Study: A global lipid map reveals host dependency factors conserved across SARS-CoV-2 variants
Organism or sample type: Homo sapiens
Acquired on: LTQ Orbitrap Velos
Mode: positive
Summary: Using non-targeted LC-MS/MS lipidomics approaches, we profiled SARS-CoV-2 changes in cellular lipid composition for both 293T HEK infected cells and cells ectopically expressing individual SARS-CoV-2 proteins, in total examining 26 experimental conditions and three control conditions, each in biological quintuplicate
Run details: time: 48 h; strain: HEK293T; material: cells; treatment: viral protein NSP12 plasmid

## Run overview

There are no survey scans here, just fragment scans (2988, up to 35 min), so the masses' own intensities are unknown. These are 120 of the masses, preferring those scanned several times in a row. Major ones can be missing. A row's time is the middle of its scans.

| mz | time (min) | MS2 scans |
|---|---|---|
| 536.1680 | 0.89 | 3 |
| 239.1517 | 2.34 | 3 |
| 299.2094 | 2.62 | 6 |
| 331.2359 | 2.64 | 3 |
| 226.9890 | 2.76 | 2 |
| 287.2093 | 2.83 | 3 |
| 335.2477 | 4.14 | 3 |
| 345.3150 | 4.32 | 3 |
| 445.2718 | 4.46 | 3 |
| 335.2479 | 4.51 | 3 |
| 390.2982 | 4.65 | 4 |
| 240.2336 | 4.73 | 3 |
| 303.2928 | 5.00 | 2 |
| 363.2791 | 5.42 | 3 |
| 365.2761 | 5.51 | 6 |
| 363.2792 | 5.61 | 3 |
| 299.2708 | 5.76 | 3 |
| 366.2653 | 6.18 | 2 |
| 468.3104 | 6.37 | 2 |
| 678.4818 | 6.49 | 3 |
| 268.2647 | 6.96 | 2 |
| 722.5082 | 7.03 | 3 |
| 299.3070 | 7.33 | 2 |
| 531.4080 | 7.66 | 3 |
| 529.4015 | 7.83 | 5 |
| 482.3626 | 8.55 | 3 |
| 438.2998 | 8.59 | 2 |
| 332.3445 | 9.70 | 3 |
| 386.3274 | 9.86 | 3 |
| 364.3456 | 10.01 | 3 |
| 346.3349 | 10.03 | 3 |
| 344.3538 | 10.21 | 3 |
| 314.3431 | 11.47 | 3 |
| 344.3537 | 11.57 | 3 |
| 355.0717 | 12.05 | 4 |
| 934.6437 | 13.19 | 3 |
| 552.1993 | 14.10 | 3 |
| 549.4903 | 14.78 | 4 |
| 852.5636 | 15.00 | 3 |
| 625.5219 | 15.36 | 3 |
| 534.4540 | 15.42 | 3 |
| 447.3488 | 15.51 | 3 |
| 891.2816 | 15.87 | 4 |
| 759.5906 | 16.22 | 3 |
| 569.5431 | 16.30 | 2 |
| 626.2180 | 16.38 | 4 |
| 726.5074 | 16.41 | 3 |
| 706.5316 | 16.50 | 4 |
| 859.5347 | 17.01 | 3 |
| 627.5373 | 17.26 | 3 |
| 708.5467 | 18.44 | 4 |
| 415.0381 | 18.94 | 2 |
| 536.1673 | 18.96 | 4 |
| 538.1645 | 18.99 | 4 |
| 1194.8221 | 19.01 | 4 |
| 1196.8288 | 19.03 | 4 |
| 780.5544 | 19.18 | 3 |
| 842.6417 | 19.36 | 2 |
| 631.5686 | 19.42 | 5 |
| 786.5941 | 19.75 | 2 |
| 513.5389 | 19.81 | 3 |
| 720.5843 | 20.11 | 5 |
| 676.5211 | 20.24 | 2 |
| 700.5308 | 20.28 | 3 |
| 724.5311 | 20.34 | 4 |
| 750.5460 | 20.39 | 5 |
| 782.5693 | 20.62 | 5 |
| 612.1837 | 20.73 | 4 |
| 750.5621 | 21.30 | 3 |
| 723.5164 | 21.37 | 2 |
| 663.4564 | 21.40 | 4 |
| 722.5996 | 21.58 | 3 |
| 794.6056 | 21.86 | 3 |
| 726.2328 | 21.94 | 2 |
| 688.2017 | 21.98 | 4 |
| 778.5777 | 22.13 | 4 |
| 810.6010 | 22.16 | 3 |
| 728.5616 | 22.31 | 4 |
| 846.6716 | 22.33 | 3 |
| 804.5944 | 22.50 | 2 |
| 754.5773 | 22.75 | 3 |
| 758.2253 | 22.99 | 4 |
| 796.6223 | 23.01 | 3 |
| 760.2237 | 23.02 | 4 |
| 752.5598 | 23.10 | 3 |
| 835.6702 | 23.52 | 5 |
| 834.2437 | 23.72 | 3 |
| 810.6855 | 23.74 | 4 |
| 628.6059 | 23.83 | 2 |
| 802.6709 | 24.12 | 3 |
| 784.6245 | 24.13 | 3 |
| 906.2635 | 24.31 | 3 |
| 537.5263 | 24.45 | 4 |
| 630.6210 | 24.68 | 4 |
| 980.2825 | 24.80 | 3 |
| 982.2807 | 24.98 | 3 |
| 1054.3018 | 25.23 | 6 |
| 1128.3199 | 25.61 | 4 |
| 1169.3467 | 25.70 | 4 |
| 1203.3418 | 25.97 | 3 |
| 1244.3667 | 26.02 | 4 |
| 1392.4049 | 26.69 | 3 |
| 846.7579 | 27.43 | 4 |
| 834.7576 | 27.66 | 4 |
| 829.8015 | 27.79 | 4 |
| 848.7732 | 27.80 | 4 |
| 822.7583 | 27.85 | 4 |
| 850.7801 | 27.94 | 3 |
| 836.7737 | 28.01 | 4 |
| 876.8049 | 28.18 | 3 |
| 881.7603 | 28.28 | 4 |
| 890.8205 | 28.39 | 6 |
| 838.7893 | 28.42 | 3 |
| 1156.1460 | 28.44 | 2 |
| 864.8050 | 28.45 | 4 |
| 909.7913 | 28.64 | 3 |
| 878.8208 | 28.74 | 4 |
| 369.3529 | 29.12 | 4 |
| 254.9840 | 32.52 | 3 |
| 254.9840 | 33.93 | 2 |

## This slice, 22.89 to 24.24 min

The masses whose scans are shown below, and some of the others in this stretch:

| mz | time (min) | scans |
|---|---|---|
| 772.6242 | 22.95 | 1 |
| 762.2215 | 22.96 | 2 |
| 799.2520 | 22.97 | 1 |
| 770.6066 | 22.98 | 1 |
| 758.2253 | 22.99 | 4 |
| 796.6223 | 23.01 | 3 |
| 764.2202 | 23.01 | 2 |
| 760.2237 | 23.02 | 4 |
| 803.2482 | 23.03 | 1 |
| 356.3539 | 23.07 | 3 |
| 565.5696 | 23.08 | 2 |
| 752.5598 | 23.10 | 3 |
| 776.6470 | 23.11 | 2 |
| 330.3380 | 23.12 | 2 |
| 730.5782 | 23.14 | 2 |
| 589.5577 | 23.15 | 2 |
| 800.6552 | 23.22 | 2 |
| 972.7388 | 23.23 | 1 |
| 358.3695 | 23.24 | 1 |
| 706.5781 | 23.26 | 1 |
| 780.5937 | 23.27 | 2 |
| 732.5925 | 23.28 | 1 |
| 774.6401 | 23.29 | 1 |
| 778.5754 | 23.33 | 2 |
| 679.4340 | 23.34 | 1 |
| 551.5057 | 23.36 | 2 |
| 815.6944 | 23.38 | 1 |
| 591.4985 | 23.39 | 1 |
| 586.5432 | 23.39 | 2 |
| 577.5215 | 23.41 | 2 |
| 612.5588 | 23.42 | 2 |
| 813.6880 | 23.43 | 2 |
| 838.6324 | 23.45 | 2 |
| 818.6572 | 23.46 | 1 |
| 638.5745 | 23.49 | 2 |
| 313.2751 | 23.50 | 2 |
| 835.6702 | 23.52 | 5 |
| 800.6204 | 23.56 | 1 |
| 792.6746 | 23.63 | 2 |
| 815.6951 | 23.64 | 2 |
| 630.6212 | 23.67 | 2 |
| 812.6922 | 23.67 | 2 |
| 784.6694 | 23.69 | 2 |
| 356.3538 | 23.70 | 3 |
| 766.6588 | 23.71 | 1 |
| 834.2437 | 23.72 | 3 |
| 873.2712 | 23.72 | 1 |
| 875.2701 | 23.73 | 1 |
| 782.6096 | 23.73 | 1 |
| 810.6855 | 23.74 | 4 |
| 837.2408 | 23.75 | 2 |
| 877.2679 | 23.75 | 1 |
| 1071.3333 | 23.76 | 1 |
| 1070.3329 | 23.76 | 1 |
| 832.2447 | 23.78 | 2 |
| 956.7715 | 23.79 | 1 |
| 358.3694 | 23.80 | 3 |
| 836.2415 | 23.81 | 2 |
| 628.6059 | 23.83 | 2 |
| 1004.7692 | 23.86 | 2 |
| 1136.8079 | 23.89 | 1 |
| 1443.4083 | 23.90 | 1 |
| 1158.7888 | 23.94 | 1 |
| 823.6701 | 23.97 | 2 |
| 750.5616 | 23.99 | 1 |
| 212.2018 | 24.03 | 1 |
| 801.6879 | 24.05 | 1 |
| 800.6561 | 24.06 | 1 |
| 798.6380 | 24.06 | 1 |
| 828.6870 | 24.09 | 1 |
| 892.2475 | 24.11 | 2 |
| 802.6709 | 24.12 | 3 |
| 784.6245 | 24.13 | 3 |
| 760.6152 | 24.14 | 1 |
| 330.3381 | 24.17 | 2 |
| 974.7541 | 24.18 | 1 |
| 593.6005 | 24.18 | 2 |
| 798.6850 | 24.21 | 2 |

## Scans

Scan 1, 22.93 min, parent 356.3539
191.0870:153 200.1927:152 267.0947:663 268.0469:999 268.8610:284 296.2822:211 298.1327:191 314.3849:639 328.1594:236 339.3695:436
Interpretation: Ion formula C22H46NO2+; adduct and structure open. Some main peaks are unassigned, so the spectrum may be mixed.

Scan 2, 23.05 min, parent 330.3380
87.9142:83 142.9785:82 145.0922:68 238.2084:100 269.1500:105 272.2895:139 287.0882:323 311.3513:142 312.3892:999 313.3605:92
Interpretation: Tentative composition C20H44NO2+. Some main peaks are unassigned, so the spectrum may be mixed.

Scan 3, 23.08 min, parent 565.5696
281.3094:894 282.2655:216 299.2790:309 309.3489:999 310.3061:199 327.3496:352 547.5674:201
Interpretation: Ion formula C36H73N2O2+; adduct and structure open. A better scan would help confirm this.

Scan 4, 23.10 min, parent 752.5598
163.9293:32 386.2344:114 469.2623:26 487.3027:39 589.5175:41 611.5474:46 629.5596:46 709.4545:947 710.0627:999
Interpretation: Tentative composition C41H80NNaO7P+. A better scan would help confirm this. Some main peaks are unassigned, so the spectrum may be mixed.

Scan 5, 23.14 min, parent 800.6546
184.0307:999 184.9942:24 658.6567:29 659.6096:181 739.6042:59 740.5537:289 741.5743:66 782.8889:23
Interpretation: Tentative composition C46H91NO7P+. A better scan would help confirm this.

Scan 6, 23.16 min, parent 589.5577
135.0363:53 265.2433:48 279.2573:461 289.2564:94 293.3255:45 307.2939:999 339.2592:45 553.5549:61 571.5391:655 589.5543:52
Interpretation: Tentative composition C39H73O3+. A better scan would help confirm this. Some main peaks are unassigned, so the spectrum may be mixed.

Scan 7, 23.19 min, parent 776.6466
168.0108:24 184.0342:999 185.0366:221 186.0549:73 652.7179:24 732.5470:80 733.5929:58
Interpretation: Tentative composition C44H89NO7P+. The selected precursor is its M+2 isotope peak.

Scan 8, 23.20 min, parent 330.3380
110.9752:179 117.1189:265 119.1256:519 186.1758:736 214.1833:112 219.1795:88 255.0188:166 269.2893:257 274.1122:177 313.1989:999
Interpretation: Tentative composition C20H44NO2+. Some main peaks are unassigned, so the spectrum may be mixed.

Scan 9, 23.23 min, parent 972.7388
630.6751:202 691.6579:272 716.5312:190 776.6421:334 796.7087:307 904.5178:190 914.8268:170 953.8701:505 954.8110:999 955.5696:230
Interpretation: Tentative composition C54H102NO13+. A better scan would help confirm this.

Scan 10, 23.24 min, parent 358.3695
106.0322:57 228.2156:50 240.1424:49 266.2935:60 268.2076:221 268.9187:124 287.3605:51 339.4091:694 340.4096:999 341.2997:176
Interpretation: Tentative composition C22H48NO2+. Some main peaks are unassigned, so the spectrum may be mixed.

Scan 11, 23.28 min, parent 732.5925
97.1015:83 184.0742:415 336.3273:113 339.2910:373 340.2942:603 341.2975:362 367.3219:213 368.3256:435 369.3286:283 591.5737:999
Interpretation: Assigned product ions: 591.5737 C39H75O3+, 367.3219 C23H43O3+, 339.2910 C21H39O3+, 336.3273 C22H42NO+, 184.0742 C5H15NO4P+, 97.1015 C7H13+. Tentative composition C41H83NO7P+. Confidence 0.81.

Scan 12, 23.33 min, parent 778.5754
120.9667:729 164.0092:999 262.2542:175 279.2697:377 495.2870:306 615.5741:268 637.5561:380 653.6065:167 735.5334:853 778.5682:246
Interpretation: C43H82NNaO7P+; most likely C43H82NO7P as [M+Na]+. No structure assigned. Confidence 0.78. Likely class: Glycerophospholipids.

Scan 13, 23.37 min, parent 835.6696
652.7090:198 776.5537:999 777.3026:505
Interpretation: Ion formula C47H93N2NaO6P+; adduct and structure open. A better scan would help confirm this. Some main peaks are unassigned, so the spectrum may be mixed.

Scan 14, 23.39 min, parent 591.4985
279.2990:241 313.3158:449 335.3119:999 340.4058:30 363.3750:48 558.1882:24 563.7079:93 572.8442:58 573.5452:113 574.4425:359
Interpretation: Tentative composition C35H68NaO5+. This ion alone may not settle the call.

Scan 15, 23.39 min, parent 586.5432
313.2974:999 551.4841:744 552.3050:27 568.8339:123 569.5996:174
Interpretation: Ion formula C35H72NO5+; adduct and structure open. A better scan would help confirm this. Some main peaks are unassigned, so the spectrum may be mixed.

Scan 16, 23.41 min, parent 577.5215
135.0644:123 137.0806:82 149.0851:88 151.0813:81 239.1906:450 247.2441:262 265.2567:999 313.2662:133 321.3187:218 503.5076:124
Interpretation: Fragments: 247.2441 C18H31+, 137.0806 C5H13O4+. Tentative composition C37H69O4+. Some main peaks are unassigned, so the spectrum may be mixed.

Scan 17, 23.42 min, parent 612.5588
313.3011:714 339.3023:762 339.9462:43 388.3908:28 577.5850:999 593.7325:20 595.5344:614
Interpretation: Tentative composition C37H74NO5+. Some main peaks are unassigned, so the spectrum may be mixed.

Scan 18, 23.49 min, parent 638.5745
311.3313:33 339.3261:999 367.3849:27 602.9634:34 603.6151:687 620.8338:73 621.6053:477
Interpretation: Tentative composition C39H76NO5+. A better scan would help confirm this. Some main peaks are unassigned, so the spectrum may be mixed.

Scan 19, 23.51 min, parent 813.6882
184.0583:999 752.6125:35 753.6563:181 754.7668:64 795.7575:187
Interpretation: Tentative composition C47H94N2O6P+. A better scan would help confirm this. Some main peaks are unassigned, so the spectrum may be mixed.

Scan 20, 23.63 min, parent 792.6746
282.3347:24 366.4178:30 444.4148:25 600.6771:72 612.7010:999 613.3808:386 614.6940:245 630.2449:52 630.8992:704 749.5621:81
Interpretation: Ion formula C48H90NO7+; adduct and structure open. A better scan would help confirm this. Some main peaks are unassigned, so the spectrum may be mixed.

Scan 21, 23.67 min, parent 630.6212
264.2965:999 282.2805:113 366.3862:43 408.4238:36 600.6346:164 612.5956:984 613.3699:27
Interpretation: Ion formula C42H80NO2+; adduct and structure open. A better scan would help confirm this. Some main peaks are unassigned, so the spectrum may be mixed.

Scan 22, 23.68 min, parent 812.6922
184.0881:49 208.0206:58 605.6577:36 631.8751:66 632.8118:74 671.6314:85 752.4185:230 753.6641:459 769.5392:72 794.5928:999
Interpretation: Tentative composition C48H92NO8+. The selected precursor is its M+2 isotope peak.

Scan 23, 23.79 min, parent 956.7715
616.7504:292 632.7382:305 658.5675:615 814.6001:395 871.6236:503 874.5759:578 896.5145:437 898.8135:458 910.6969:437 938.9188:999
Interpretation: Tentative composition C62H102NO6+. A better scan would help confirm this.

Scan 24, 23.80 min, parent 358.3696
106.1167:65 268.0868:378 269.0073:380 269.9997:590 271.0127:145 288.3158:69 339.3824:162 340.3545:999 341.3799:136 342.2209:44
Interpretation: Tentative composition C22H48NO2+. Some main peaks are unassigned, so the spectrum may be mixed.

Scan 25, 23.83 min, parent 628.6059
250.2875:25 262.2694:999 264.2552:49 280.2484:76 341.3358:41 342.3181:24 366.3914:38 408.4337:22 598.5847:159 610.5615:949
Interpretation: Ion formula C42H78NO2+; adduct and structure open. A better scan would help confirm this. Some main peaks are unassigned, so the spectrum may be mixed.

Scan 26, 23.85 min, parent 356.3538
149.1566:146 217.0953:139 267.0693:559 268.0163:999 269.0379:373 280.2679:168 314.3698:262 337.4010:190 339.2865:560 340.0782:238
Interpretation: Tentative composition C22H46NO2+. Some main peaks are unassigned, so the spectrum may be mixed.

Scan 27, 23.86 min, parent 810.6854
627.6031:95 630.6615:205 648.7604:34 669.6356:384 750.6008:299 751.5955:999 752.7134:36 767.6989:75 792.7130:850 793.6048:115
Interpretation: Tentative composition C48H92NO8+. A better scan would help confirm this.

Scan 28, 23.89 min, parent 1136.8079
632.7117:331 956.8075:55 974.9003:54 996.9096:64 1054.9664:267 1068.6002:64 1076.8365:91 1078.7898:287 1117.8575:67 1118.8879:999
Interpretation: Tentative composition C60H114NO18+. A better scan would help confirm this. Some main peaks are unassigned, so the spectrum may be mixed.

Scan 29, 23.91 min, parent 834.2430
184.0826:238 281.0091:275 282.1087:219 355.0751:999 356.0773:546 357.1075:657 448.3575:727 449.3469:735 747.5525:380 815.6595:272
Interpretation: Reads as siloxane background ion. A better scan would help confirm this. Confidence 0.93.

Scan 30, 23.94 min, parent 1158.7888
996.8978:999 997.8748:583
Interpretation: Tentative composition C60H113NNaO18+. This ion alone may not settle the call.

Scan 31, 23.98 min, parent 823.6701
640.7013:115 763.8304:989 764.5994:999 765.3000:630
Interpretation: Tentative composition C46H93N2NaO6P+. Some main peaks are unassigned, so the spectrum may be mixed.

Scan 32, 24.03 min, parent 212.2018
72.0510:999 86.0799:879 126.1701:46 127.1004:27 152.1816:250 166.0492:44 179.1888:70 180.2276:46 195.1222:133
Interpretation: Tentative composition C13H26NO+. Some main peaks are unassigned, so the spectrum may be mixed.

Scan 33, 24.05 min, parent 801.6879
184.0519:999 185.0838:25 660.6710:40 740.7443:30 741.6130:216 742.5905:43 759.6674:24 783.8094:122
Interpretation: Likely the lipid SM 41:1;O2 (C46H93N2O6P, [M+H]+). A better scan would help confirm this. Confidence 0.81.

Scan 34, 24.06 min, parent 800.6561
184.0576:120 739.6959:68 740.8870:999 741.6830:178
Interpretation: Tentative composition C46H91NO7P+. A better scan would help confirm this. Some main peaks are unassigned, so the spectrum may be mixed.

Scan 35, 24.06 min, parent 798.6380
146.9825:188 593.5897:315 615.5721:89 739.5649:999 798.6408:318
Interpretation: Assigned product ions: 739.5649 C41H81NaO7P+, 593.5897 C39H77O3+, 146.9825 C2H5NaO4P+. Likely the lipid PC O-36:0 (C44H90NO7P, [M+Na]+). Confidence 0.76.

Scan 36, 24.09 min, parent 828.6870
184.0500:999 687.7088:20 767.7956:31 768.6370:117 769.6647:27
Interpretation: Tentative composition C48H95NO7P+. A better scan would help confirm this. Confidence 0.72.

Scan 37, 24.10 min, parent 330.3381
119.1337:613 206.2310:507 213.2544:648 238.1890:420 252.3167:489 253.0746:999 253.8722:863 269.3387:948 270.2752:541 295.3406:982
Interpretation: Tentative composition C20H44NO2+. Some main peaks are unassigned, so the spectrum may be mixed.

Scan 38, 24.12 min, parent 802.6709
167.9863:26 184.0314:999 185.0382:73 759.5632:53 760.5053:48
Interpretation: A weak lead: PC O-38:1, C46H92NO7P, [M+H]+. Confidence 0.54.

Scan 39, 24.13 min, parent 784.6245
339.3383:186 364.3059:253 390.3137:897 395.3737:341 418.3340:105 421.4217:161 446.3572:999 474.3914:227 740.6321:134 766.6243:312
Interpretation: Tentative composition C45H87NO7P+.

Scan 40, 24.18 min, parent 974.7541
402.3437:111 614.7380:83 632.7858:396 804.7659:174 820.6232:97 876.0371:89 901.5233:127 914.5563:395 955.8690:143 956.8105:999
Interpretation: Tentative composition C54H104NO13+. A better scan would help confirm this. Some main peaks are unassigned, so the spectrum may be mixed.

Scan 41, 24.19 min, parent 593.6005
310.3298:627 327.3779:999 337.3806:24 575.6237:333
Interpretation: Ion formula C38H77N2O2+; adduct and structure open. A better scan would help confirm this. Some main peaks are unassigned, so the spectrum may be mixed.

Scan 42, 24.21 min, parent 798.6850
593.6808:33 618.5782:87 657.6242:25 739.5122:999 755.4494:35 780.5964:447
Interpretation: Tentative composition C47H92NO8+. A better scan would help confirm this. Some main peaks are unassigned, so the spectrum may be mixed.

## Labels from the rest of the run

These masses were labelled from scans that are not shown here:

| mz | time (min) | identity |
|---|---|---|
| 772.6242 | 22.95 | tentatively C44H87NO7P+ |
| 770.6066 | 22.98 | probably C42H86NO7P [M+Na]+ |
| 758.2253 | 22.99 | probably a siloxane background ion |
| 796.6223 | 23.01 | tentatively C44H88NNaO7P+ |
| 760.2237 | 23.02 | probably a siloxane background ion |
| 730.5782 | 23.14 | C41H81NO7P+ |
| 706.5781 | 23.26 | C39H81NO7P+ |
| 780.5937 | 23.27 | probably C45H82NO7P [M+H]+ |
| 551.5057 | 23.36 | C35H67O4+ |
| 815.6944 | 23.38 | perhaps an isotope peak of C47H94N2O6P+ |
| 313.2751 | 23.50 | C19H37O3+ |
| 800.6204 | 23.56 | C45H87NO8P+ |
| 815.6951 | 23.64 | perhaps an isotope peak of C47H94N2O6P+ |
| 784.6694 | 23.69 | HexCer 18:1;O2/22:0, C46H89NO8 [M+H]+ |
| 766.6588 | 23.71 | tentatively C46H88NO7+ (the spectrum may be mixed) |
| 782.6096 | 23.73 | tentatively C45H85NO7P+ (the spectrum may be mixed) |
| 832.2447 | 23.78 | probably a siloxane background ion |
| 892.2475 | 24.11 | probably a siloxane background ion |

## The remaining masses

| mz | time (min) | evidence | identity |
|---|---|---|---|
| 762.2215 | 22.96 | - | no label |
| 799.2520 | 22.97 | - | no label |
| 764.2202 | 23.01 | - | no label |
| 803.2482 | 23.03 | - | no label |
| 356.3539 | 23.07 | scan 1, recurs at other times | probably C22H46NO2+ (the spectrum may be mixed) (perhaps background, or a peak's tail) |
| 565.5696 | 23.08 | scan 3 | probably C36H73N2O2+ |
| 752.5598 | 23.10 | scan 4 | tentatively C41H80NNaO7P+ (the spectrum may be mixed) |
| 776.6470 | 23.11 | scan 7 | perhaps an isotope peak of C44H89NO7P+ |
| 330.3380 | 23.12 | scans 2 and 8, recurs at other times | tentatively C20H44NO2+ (the spectrum may be mixed) (perhaps background, or a peak's tail) |
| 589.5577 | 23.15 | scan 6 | tentatively C39H73O3+ (the spectrum may be mixed) |
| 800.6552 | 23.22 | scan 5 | tentatively C46H91NO7P+ |
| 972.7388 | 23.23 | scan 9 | tentatively C54H102NO13+ |
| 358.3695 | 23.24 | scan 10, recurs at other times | tentatively C22H48NO2+ (the spectrum may be mixed) (perhaps background, or a peak's tail) |
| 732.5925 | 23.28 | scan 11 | tentatively C41H83NO7P+ |
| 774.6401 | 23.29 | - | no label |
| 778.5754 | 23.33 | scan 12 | probably C43H82NO7P [M+Na]+ |
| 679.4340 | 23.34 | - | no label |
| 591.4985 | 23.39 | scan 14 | tentatively C35H68NaO5+ |
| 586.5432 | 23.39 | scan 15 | probably C35H72NO5+ (the spectrum may be mixed) |
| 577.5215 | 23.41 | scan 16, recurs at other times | tentatively C37H69O4+ (the spectrum may be mixed) (perhaps background, or a peak's tail) |
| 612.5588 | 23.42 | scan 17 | tentatively C37H74NO5+ (the spectrum may be mixed) |
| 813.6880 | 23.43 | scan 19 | tentatively C47H94N2O6P+ (the spectrum may be mixed) |
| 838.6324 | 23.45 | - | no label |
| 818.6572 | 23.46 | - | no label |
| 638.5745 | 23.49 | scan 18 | tentatively C39H76NO5+ (the spectrum may be mixed) |
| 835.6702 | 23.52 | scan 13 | probably C47H93N2NaO6P+ (the spectrum may be mixed) |
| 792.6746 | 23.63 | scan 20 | probably C48H90NO7+ (the spectrum may be mixed) |
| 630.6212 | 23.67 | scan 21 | probably C42H80NO2+ (the spectrum may be mixed) |
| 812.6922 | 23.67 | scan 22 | perhaps an isotope peak of C48H92NO8+ |
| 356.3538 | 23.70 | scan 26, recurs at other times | tentatively C22H46NO2+ (the spectrum may be mixed) (perhaps background, or a peak's tail) |
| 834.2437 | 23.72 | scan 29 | probably a siloxane background ion |
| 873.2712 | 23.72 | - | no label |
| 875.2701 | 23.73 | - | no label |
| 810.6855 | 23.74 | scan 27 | tentatively C48H92NO8+ |
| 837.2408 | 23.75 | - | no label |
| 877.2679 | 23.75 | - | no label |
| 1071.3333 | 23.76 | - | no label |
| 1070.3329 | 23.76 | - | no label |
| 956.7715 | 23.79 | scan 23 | tentatively C62H102NO6+ |
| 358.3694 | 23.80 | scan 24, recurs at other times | tentatively C22H48NO2+ (the spectrum may be mixed) (perhaps background, or a peak's tail) |
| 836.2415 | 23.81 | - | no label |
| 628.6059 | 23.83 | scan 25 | probably C42H78NO2+ (the spectrum may be mixed) |
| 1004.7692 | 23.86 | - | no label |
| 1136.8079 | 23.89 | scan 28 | tentatively C60H114NO18+ (the spectrum may be mixed) |
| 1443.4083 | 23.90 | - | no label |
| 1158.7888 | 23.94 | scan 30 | tentatively C60H113NNaO18+ |
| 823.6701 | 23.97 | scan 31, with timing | probably [M+Na]+ of the molecule that gives 801.6879 (likely SM 41:1;O2) |
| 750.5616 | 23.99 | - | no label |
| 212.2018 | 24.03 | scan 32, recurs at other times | tentatively C13H26NO+ (the spectrum may be mixed) (perhaps background, or a peak's tail) |
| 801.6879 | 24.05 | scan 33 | likely SM 41:1;O2, C46H93N2O6P [M+H]+ |
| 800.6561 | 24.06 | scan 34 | tentatively C46H91NO7P+ (the spectrum may be mixed) |
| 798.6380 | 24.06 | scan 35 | likely PC O-36:0, C44H90NO7P [M+Na]+ |
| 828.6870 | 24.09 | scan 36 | tentatively C48H95NO7P+ |
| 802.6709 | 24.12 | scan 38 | tentatively PC O-38:1, C46H92NO7P [M+H]+ |
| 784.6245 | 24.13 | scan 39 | tentatively C45H87NO7P+ |
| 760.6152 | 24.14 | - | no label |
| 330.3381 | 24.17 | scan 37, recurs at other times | tentatively C20H44NO2+ (the spectrum may be mixed) (perhaps background, or a peak's tail) |
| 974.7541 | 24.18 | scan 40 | tentatively C54H104NO13+ (the spectrum may be mixed) |
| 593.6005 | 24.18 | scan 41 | probably C38H77N2O2+ (the spectrum may be mixed) |
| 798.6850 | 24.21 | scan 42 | tentatively C47H92NO8+ (the spectrum may be mixed) |

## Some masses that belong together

- At 24.05 min, 2 masses probably come from one molecule, likely SM 41:1;O2 (C46H93N2O6P): 801.6879 [M+H]+ and 823.6701 [M+Na]+.